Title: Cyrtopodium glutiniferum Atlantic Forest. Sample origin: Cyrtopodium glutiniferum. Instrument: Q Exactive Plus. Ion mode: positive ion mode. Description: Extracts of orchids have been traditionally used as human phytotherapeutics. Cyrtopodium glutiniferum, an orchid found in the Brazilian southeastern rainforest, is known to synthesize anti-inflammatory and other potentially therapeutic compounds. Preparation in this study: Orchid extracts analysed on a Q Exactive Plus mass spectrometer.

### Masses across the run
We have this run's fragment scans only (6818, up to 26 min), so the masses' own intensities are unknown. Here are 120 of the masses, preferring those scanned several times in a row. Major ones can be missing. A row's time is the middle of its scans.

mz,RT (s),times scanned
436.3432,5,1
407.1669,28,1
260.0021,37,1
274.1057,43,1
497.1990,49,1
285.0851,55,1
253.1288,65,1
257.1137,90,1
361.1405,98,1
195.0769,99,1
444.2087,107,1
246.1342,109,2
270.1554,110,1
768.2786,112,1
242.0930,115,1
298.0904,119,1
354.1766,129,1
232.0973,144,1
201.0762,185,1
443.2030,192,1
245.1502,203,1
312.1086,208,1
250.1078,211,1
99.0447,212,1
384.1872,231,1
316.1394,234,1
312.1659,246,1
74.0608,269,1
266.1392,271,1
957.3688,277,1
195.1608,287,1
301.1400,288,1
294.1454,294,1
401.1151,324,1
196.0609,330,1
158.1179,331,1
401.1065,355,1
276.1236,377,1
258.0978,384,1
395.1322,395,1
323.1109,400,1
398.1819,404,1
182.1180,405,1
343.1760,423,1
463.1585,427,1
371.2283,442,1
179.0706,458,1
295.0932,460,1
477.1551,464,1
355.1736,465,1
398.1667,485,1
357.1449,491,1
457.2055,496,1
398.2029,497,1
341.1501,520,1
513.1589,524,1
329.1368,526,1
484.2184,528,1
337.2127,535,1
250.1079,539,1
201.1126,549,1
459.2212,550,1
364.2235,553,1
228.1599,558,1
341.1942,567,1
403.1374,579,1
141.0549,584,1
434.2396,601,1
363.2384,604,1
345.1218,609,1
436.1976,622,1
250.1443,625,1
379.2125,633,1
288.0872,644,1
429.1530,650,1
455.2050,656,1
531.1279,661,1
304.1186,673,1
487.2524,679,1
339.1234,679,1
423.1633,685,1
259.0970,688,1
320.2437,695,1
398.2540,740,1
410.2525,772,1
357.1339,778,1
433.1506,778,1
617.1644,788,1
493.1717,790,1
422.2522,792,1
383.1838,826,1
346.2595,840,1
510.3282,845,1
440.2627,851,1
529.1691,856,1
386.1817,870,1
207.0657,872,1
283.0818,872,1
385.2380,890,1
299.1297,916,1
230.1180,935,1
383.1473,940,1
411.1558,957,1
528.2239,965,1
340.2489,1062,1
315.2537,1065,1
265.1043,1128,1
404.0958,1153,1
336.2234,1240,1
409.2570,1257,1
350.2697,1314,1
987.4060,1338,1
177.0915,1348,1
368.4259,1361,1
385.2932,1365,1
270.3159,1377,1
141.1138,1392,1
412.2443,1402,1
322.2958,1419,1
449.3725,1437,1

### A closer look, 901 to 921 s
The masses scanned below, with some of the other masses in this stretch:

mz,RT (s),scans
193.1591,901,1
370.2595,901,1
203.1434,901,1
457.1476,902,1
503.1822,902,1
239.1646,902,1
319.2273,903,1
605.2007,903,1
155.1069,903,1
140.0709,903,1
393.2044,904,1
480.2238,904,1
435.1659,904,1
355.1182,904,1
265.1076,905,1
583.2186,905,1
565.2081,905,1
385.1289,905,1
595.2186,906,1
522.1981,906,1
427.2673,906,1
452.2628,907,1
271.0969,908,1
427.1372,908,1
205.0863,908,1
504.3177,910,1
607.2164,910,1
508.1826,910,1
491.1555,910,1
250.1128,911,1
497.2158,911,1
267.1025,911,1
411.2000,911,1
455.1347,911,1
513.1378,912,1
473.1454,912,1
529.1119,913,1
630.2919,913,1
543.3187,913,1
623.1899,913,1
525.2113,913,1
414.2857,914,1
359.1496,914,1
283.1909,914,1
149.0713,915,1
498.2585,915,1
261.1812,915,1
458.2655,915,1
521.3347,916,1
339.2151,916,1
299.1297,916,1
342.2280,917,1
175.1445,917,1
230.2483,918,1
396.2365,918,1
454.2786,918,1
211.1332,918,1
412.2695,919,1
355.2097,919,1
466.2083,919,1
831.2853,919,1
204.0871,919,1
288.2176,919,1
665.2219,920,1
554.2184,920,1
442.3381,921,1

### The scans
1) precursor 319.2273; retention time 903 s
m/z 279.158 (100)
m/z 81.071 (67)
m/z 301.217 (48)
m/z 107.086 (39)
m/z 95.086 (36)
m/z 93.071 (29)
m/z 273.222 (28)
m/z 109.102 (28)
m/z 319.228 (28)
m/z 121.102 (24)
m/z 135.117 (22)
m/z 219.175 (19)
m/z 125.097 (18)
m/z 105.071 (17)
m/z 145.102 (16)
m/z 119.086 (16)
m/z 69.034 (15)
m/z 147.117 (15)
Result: The ion is C20H31O3+.
Assigned peaks:
69.034 C4H5O+
81.071 C6H9+
93.071 C7H9+
95.086 C7H11+
105.071 C8H9+
107.086 C8H11+
109.102 C8H13+
119.086 C9H11+
121.102 C9H13+
125.097 C8H13O+
135.117 C10H15+
145.102 C11H13+
147.117 C11H15+
219.175 C15H23O+
273.222 C19H29O+ (loss of CH2O2)
301.217 C20H29O2+ (loss of H2O)
319.228 C20H31O3+ (precursor)

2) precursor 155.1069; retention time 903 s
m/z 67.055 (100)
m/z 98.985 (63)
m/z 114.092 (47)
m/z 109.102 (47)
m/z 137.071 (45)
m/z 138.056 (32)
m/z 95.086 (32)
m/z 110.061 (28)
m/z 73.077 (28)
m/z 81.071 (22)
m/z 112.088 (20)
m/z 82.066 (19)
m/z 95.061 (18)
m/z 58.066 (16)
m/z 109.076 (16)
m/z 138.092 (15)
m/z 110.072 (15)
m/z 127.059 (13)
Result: Precursor loses CH2O2 to 109.102, C2H4O2 to 95.086. By mass alone: 114.092 C6H12NO+, 112.088 C5H10N3+, 110.072 C5H8N3+, 110.061 C6H8NO+, 109.102 C8H13+, 109.076 C6H9N2+, 95.086 C7H11+, 95.061 C5H7N2+, 81.071 C6H9+.

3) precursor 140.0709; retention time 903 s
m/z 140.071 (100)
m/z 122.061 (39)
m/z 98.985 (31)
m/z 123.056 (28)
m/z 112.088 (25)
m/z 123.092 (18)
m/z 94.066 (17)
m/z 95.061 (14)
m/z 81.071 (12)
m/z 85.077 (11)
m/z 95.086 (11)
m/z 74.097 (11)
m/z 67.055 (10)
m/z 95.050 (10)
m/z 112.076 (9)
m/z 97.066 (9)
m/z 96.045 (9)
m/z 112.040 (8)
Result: The ion is C7H10NO2+.

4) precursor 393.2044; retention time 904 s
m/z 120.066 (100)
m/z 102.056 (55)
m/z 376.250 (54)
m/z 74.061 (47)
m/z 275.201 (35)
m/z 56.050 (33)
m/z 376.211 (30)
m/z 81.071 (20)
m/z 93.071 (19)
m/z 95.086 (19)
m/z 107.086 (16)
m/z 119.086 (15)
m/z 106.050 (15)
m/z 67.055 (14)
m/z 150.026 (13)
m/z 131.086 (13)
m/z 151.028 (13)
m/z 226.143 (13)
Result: By mass alone: 131.086 C10H11+, 120.066 C4H10NO3+, 119.086 C9H11+, 107.086 C8H11+, 106.050 C3H8NO3+, 102.056 C4H8NO2+, 95.086 C7H11+, 93.071 C7H9+, 81.071 C6H9+, 74.061 C3H8NO+, 67.055 C5H7+.

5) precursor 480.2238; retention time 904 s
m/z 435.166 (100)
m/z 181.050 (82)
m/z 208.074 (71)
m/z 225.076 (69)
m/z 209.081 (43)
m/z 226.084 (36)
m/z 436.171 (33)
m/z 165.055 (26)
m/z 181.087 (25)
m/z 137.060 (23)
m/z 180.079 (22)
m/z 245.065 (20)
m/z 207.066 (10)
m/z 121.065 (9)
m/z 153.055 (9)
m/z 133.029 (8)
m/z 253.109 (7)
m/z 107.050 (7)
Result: Precursor loses C2H7N to 435.166. By mass alone: 121.065 C8H9O+, 107.050 C7H7O+.

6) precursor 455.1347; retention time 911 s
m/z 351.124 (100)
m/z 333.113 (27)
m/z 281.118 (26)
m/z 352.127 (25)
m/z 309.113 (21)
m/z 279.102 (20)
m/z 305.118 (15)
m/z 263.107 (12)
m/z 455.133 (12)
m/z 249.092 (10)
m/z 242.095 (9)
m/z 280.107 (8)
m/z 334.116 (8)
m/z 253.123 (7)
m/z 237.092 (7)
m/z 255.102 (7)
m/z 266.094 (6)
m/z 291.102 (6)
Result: Tentative composition C24H23O9+.
Assigned peaks:
237.092 C16H13O2+
249.092 C17H13O2+
255.102 C16H15O3+
263.107 C18H15O2+
279.102 C18H15O3+
305.118 C20H17O3+
309.113 C19H17O4+
333.113 C21H17O4+
351.124 C21H19O5+
455.133 C24H23O9+ (precursor)

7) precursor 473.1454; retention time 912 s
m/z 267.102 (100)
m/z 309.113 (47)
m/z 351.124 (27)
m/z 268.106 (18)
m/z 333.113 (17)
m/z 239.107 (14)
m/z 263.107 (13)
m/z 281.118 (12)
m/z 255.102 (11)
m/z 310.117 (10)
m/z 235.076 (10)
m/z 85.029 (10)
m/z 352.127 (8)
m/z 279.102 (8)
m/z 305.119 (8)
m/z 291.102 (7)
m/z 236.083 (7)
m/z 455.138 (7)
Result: Ion C24H25O10+, likely [M+H]+ of C24H24O10; structure open.
Assigned peaks:
85.029 C4H5O2+
235.076 C16H11O2+
239.107 C16H15O2+
255.102 C16H15O3+
263.107 C18H15O2+
267.102 C17H15O3+
279.102 C18H15O3+
281.118 C18H17O3+
291.102 C19H15O3+
305.119 C20H17O3+
309.113 C19H17O4+
351.124 C21H19O5+

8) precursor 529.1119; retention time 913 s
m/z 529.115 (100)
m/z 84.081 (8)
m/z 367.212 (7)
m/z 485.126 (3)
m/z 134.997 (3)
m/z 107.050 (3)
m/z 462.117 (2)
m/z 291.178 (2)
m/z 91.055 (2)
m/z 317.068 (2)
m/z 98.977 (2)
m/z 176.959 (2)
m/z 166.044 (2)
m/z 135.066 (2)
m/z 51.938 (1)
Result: By mass alone: 135.066 C5H11O4+, 107.050 C7H7O+, 84.081 C5H10N+.

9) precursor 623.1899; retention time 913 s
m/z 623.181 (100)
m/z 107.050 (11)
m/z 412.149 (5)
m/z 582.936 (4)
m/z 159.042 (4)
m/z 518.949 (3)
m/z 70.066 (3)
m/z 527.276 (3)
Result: By mass alone: 107.050 C7H7O+, 70.066 C4H8N+.

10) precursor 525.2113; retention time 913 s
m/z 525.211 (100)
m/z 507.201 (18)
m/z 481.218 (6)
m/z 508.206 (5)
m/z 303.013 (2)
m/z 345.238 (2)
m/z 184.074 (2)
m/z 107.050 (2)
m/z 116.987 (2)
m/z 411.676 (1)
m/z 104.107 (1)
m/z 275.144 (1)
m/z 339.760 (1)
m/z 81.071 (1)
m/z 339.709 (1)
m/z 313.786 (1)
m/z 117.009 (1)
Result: Tentative composition C27H34NaO9+. This scan alone may not settle the call.
Assigned peaks:
81.071 C6H9+
107.050 C7H7O+
275.144 C20H19O+
303.013 C12H8NaO8+
507.201 C27H32NaO8+ (loss of H2O)
525.211 C27H34NaO9+ (precursor)

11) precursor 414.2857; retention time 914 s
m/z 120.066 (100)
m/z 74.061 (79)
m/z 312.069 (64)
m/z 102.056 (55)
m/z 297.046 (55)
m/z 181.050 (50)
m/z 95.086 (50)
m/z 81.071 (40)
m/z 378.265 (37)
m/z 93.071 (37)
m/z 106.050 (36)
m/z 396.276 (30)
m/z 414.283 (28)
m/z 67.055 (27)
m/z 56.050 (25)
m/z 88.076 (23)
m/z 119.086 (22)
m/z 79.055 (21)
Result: Ion C22H40NO6+, likely [M+H]+ of C22H39NO6; structure open.
Assigned peaks:
56.050 C3H6N+
67.055 C5H7+
74.061 C3H8NO+
79.055 C6H7+
81.071 C6H9+
88.076 C4H10NO+
93.071 C7H9+
95.086 C7H11+
102.056 C4H8NO2+
106.050 C3H8NO3+
119.086 C9H11+
120.066 C4H10NO3+
181.050 C9H9O4+
378.265 C22H36NO4+ (loss of 2 H2O)
396.276 C22H38NO5+ (loss of H2O)
414.283 C22H40NO6+ (precursor)

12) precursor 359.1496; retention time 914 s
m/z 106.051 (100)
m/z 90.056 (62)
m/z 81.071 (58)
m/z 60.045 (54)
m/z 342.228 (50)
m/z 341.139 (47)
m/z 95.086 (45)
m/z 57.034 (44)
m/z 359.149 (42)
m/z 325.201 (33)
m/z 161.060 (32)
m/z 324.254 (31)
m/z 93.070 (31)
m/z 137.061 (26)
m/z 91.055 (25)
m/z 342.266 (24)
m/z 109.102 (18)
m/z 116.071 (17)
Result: Tentative composition C20H23O6+.

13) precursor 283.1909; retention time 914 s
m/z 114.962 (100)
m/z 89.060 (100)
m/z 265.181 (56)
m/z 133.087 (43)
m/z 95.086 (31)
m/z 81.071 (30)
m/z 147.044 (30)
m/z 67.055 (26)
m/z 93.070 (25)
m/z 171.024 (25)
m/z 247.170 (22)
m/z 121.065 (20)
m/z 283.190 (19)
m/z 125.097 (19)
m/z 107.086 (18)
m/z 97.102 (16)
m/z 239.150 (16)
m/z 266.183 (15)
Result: Ion C16H27O4+, likely [M+H]+ of C16H26O4; structure open.
Assigned peaks:
67.055 C5H7+
81.071 C6H9+
93.070 C7H9+
95.086 C7H11+
97.102 C7H13+
107.086 C8H11+
121.065 C8H9O+
125.097 C8H13O+
147.044 C9H7O2+
247.170 C16H23O2+ (loss of 2 H2O)
265.181 C16H25O3+ (loss of H2O)
283.190 C16H27O4+ (precursor)

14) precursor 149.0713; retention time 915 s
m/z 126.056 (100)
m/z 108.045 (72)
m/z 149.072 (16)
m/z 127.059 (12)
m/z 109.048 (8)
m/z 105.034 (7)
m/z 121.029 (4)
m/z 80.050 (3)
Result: Tentative composition C8H9N2O+. Much of the strong signal is not assigned to this ion.

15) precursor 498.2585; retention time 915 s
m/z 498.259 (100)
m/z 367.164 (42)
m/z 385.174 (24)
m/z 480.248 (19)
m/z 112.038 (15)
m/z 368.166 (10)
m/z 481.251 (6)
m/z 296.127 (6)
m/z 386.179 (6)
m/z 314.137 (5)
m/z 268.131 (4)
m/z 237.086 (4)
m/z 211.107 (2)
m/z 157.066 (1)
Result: Ion C25H37N3NaO6+, likely [M+Na]+ of C25H37N3O6; structure open.
Assigned peaks:
112.038 C3H7NNaO2+
237.086 C9H14N2NaO4+
296.127 C16H19NNaO3+
314.137 C16H21NNaO4+
367.164 C19H24N2NaO4+
385.174 C19H26N2NaO5+
480.248 C25H35N3NaO5+ (loss of H2O)
498.259 C25H37N3NaO6+ (precursor)

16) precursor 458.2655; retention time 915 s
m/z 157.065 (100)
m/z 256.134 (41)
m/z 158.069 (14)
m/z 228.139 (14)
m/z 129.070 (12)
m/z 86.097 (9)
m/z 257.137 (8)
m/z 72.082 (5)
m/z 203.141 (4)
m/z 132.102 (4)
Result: Ion C25H36N3O5+, likely [M+H]+ of C25H35N3O5; structure open.
Assigned peaks:
72.082 C4H10N+
86.097 C5H12N+
129.070 C10H9+
157.065 C11H9O+
228.139 C15H18NO+
256.134 C16H18NO2+

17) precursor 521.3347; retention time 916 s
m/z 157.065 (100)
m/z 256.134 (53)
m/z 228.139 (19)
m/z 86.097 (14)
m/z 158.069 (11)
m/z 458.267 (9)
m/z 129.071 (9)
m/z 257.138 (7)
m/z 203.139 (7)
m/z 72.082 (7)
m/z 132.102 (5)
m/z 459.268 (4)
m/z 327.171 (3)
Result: By mass alone: 157.065 C11H9O+, 132.102 C6H14NO2+, 129.071 C10H9+, 86.097 C5H12N+, 72.082 C4H10N+.

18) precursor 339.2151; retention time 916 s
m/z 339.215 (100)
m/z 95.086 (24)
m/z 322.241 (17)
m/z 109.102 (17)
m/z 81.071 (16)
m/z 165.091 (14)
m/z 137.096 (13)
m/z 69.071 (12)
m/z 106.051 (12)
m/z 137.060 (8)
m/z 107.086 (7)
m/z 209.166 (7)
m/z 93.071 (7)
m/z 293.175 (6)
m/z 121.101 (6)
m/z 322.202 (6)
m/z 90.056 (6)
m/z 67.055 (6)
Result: Precursor loses C2H6O to 293.175. By mass alone: 109.102 C8H13+, 107.086 C8H11+, 106.051 C3H8NO3+, 95.086 C7H11+, 93.071 C7H9+, 90.056 C3H8NO2+, 81.071 C6H9+, 69.071 C5H9+, 67.055 C5H7+.

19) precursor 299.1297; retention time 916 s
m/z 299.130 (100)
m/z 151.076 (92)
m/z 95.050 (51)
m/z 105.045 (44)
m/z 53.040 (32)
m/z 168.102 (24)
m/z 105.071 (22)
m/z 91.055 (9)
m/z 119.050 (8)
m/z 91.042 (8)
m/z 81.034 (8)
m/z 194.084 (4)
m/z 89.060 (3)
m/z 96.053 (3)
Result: The ion is C19H15N4+.

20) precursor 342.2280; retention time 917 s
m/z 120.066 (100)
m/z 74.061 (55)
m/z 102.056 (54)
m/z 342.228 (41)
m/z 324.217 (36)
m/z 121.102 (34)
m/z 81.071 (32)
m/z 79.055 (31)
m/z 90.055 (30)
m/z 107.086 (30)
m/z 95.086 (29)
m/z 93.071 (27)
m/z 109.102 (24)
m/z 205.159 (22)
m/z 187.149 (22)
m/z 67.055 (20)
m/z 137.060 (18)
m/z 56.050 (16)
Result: The ion is C18H32NO5+. Class: Carboxylic acids and derivatives.
Assigned peaks:
56.050 C3H6N+
67.055 C5H7+
74.061 C3H8NO+
79.055 C6H7+
81.071 C6H9+
90.055 C3H8NO2+
93.071 C7H9+
95.086 C7H11+
102.056 C4H8NO2+
107.086 C8H11+
109.102 C8H13+
120.066 C4H10NO3+
121.102 C9H13+
137.060 C8H9O2+
187.149 C14H19+
205.159 C14H21O+
342.228 C18H32NO5+ (precursor)

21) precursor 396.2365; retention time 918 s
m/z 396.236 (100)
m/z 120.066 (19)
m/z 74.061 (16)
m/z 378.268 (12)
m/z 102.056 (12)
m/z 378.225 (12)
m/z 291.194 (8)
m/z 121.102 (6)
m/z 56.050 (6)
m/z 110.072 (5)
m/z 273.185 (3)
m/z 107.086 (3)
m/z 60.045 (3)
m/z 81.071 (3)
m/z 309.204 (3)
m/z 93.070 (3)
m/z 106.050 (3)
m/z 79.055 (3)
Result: Ion C19H35NNaO6+, likely [M+Na]+ of C19H35NO6; structure open.
Candidates for C19H35NO6 [M+Na]+, with the chance of each:
O=C(O)CCCCCCCCCCCCCCC(=O)NC(CO)C(=O)O (in silico): 10%
3-hydroxytetradecanoyl glutamic acid, CCCCCCCCCCCC(O)CC(=O)NC(CCC(=O)O)C(=O)O (in silico): 3%
other: 87%
Assigned peaks:
56.050 C3H6N+
60.045 C2H6NO+
74.061 C3H8NO+
79.055 C6H7+
81.071 C6H9+
93.070 C7H9+
102.056 C4H8NO2+
106.050 C3H8NO3+
107.086 C8H11+
120.066 C4H10NO3+
121.102 C9H13+
273.185 C18H25O2+
291.194 C16H28NaO3+
396.236 C19H35NNaO6+ (precursor)

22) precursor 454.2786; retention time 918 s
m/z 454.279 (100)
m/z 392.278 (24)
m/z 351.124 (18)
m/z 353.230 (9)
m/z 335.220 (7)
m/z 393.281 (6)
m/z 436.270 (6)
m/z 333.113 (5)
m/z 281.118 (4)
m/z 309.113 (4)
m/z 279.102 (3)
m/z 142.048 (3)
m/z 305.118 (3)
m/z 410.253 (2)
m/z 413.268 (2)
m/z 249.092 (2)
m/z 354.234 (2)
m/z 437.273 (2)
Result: Ion C22H41NNaO7+, likely [M+Na]+ of C22H41NO7; structure open.

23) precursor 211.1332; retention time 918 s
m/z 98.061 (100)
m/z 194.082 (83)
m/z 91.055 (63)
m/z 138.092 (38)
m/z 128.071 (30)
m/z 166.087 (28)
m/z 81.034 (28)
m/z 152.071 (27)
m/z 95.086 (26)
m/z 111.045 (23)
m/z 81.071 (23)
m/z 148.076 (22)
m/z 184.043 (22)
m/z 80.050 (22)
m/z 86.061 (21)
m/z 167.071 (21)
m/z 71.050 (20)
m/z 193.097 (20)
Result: By mass alone: 152.071 C8H10NO2+, 138.092 C8H12NO+, 111.045 C6H7O2+, 95.086 C7H11+, 91.055 C7H7+, 81.071 C6H9+, 71.050 C4H7O+.

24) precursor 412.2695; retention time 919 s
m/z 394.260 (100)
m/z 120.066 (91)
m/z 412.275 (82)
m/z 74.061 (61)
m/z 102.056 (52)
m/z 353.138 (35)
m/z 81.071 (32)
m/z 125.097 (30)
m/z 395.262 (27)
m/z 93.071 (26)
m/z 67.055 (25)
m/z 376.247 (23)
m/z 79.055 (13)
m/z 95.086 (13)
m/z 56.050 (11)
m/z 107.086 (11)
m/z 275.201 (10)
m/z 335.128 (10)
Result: Precursor loses H2O to 394.260. By mass alone: 125.097 C8H13O+, 120.066 C4H10NO3+, 107.086 C8H11+, 102.056 C4H8NO2+, 95.086 C7H11+, 93.071 C7H9+, 81.071 C6H9+, 79.055 C6H7+, 67.055 C5H7+.

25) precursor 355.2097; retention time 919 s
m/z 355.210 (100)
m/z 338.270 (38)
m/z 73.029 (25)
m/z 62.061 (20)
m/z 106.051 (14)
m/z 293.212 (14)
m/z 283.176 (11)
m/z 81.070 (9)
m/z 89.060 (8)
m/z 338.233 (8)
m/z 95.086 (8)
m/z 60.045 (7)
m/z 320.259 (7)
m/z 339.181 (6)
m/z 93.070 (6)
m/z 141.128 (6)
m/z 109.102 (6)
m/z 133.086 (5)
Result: Tentative composition C17H32NaO6+.

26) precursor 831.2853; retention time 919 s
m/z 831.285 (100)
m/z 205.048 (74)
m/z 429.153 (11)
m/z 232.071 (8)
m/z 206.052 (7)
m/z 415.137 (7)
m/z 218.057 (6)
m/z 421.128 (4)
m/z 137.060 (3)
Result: Ion C42H48NaO16+, likely [M+Na]+ of C42H48O16; structure open.
Candidates for C42H48O16 [M+Na]+, with the chance of each:
COc1cc(C(O)C(CO)Oc2c(OC)cc(C(O)C(CO)Oc3c(OC)cc(C4Oc5c(OC)cc(C=CC=O)cc5C4CO)cc3OC)cc2OC)ccc1O: 28%
COc1cc(C(O)C(CO)Oc2c(OC)cc(C3Oc4c(OC)cc(C=CC=O)cc4C3CO)cc2OC)ccc1OC(CO)C(O)c1cc(OC)c(O)c(OC)c1 (in silico): 8%
other: 64%
Assigned peaks:
137.060 C8H9O2+
205.048 C9H10NaO4+
232.071 C11H13NaO4+•
421.128 C22H22NaO7+
831.285 C42H48NaO16+ (precursor)

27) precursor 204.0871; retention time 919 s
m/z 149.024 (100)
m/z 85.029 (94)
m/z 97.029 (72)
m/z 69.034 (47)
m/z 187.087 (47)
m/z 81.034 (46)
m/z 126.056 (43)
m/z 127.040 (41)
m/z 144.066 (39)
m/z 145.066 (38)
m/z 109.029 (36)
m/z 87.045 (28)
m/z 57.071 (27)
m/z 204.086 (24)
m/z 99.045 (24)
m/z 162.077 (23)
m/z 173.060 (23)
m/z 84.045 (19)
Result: Tentative composition C8H14NO5+.
Candidates for C8H15NO6 [M+H-H2O]+, with the chance of each:
N-Acetyl-glucopyranosylamine, CC(=O)NC1OC(CO)C(O)C(O)C1O: 22%
other: 78%
Assigned peaks:
57.071 C4H9+
69.034 C4H5O+
81.034 C5H5O+
84.045 C4H6NO+
85.029 C4H5O2+
87.045 C4H7O2+
97.029 C5H5O2+
99.045 C5H7O2+
109.029 C6H5O2+
126.056 C6H8NO2+ (loss of C2H6O3)
127.040 C6H7O3+ (loss of C2H7NO2)
144.066 C6H10NO3+ (loss of C2H4O2)
162.077 C6H12NO4+ (loss of C2H2O)
204.086 C8H14NO5+ (precursor)

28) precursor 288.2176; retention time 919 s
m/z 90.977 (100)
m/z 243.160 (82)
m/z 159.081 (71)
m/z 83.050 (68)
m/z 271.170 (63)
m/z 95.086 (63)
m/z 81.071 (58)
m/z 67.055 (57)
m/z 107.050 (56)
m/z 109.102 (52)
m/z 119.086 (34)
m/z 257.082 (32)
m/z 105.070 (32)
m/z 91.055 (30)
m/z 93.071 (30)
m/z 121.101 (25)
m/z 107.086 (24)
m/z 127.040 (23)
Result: Tentative composition C15H30NO4+.
Assigned peaks:
67.055 C5H7+
81.071 C6H9+
83.050 C5H7O+
91.055 C7H7+
93.071 C7H9+
95.086 C7H11+
105.070 C8H9+
107.050 C7H7O+
107.086 C8H11+
109.102 C8H13+
119.086 C9H11+
121.101 C9H13+
127.040 C6H7O3+
243.160 C13H23O4+ (loss of C2H7N)

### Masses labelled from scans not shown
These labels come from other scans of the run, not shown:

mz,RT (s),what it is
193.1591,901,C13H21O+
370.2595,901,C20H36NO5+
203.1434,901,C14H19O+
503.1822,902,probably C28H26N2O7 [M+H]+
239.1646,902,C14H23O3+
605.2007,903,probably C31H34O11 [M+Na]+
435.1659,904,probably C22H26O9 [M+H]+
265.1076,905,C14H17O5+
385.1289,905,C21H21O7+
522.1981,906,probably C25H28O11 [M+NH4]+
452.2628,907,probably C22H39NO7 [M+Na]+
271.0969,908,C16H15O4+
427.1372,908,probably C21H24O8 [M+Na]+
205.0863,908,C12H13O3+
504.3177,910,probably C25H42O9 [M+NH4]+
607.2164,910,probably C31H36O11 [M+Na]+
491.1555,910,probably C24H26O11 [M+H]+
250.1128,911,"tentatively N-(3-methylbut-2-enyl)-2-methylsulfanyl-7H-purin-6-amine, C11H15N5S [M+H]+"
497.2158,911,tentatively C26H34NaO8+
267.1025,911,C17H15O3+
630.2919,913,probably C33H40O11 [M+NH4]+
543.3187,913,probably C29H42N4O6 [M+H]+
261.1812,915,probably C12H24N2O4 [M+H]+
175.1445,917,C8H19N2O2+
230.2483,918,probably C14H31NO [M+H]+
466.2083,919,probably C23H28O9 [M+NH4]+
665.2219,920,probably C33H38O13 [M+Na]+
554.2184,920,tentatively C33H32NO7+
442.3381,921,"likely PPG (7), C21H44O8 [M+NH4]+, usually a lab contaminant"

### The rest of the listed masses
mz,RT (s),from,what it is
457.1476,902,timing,probably [M+Na]+ of the molecule that gives 435.1659 (C22H26O9)
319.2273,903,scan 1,C20H31O3+
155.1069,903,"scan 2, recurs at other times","unlabelled (perhaps background, or a peak's tail)"
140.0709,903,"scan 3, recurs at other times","probably C7H10NO2+ (perhaps background, or a peak's tail)"
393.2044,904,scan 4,unlabelled
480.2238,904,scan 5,unlabelled
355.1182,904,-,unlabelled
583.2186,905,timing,probably [M+H]+ of the molecule that gives 605.2007 (C31H34O11)
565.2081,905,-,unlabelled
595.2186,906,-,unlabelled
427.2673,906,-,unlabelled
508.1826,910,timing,probably [M+NH4]+ of the molecule that gives 491.1555 (C24H26O11)
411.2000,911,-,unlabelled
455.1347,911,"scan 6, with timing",probably [M+H-2H2O]+ of the molecule that gives 491.1555 (C24H26O11)
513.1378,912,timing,probably [M+Na]+ of the molecule that gives 491.1555 (C24H26O11)
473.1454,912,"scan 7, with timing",probably [M+H-H2O]+ of the molecule that gives 491.1555 (C24H26O11)
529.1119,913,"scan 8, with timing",probably [M+K]+ of the molecule that gives 491.1555 (C24H26O11)
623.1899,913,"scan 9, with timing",probably [M+K]+ of the molecule that gives 607.2164 (C31H36O11)
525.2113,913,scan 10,tentatively C27H34NaO9+
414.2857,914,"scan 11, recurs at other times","probably C22H39NO6 [M+H]+ (perhaps background, or a peak's tail)"
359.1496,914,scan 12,tentatively C20H23O6+
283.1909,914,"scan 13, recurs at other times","probably C16H26O4 [M+H]+ (perhaps background, or a peak's tail)"
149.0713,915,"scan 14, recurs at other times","tentatively C8H9N2O+ (the spectrum may be mixed) (perhaps background, or a peak's tail)"
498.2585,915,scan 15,probably C25H37N3O6 [M+Na]+
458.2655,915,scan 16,probably C25H35N3O5 [M+H]+
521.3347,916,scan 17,unlabelled
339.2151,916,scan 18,unlabelled
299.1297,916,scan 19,probably C19H15N4+
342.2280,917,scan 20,C18H32NO5+
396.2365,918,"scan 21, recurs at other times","probably C19H35NO6 [M+Na]+ (perhaps background, or a peak's tail)"
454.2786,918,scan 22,probably C22H41NO7 [M+Na]+
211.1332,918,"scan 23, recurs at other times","unlabelled (perhaps background, or a peak's tail)"
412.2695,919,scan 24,unlabelled
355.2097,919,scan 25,tentatively C17H32NaO6+
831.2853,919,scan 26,probably C42H48O16 [M+Na]+
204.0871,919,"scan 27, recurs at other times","tentatively C8H14NO5+ (perhaps background, or a peak's tail)"
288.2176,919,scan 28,tentatively C15H30NO4+

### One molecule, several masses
- At 903 s, 2 masses probably come from one molecule, C31H34O11: 605.2007 [M+Na]+ and 583.2186 [M+H]+.
- At 904 s, 2 masses probably come from one molecule, C22H26O9: 435.1659 [M+H]+ and 457.1476 [M+Na]+.
- At 910 s, 2 masses probably come from one molecule, C31H36O11: 607.2164 [M+Na]+ and 623.1899 [M+K]+.
- At 910 s, 6 masses probably come from one molecule, C24H26O11: 491.1555 [M+H]+, 513.1378 [M+Na]+, 508.1826 [M+NH4]+, 529.1119 [M+K]+, 473.1454 [M+H-H2O]+ and 455.1347 [M+H-2H2O]+.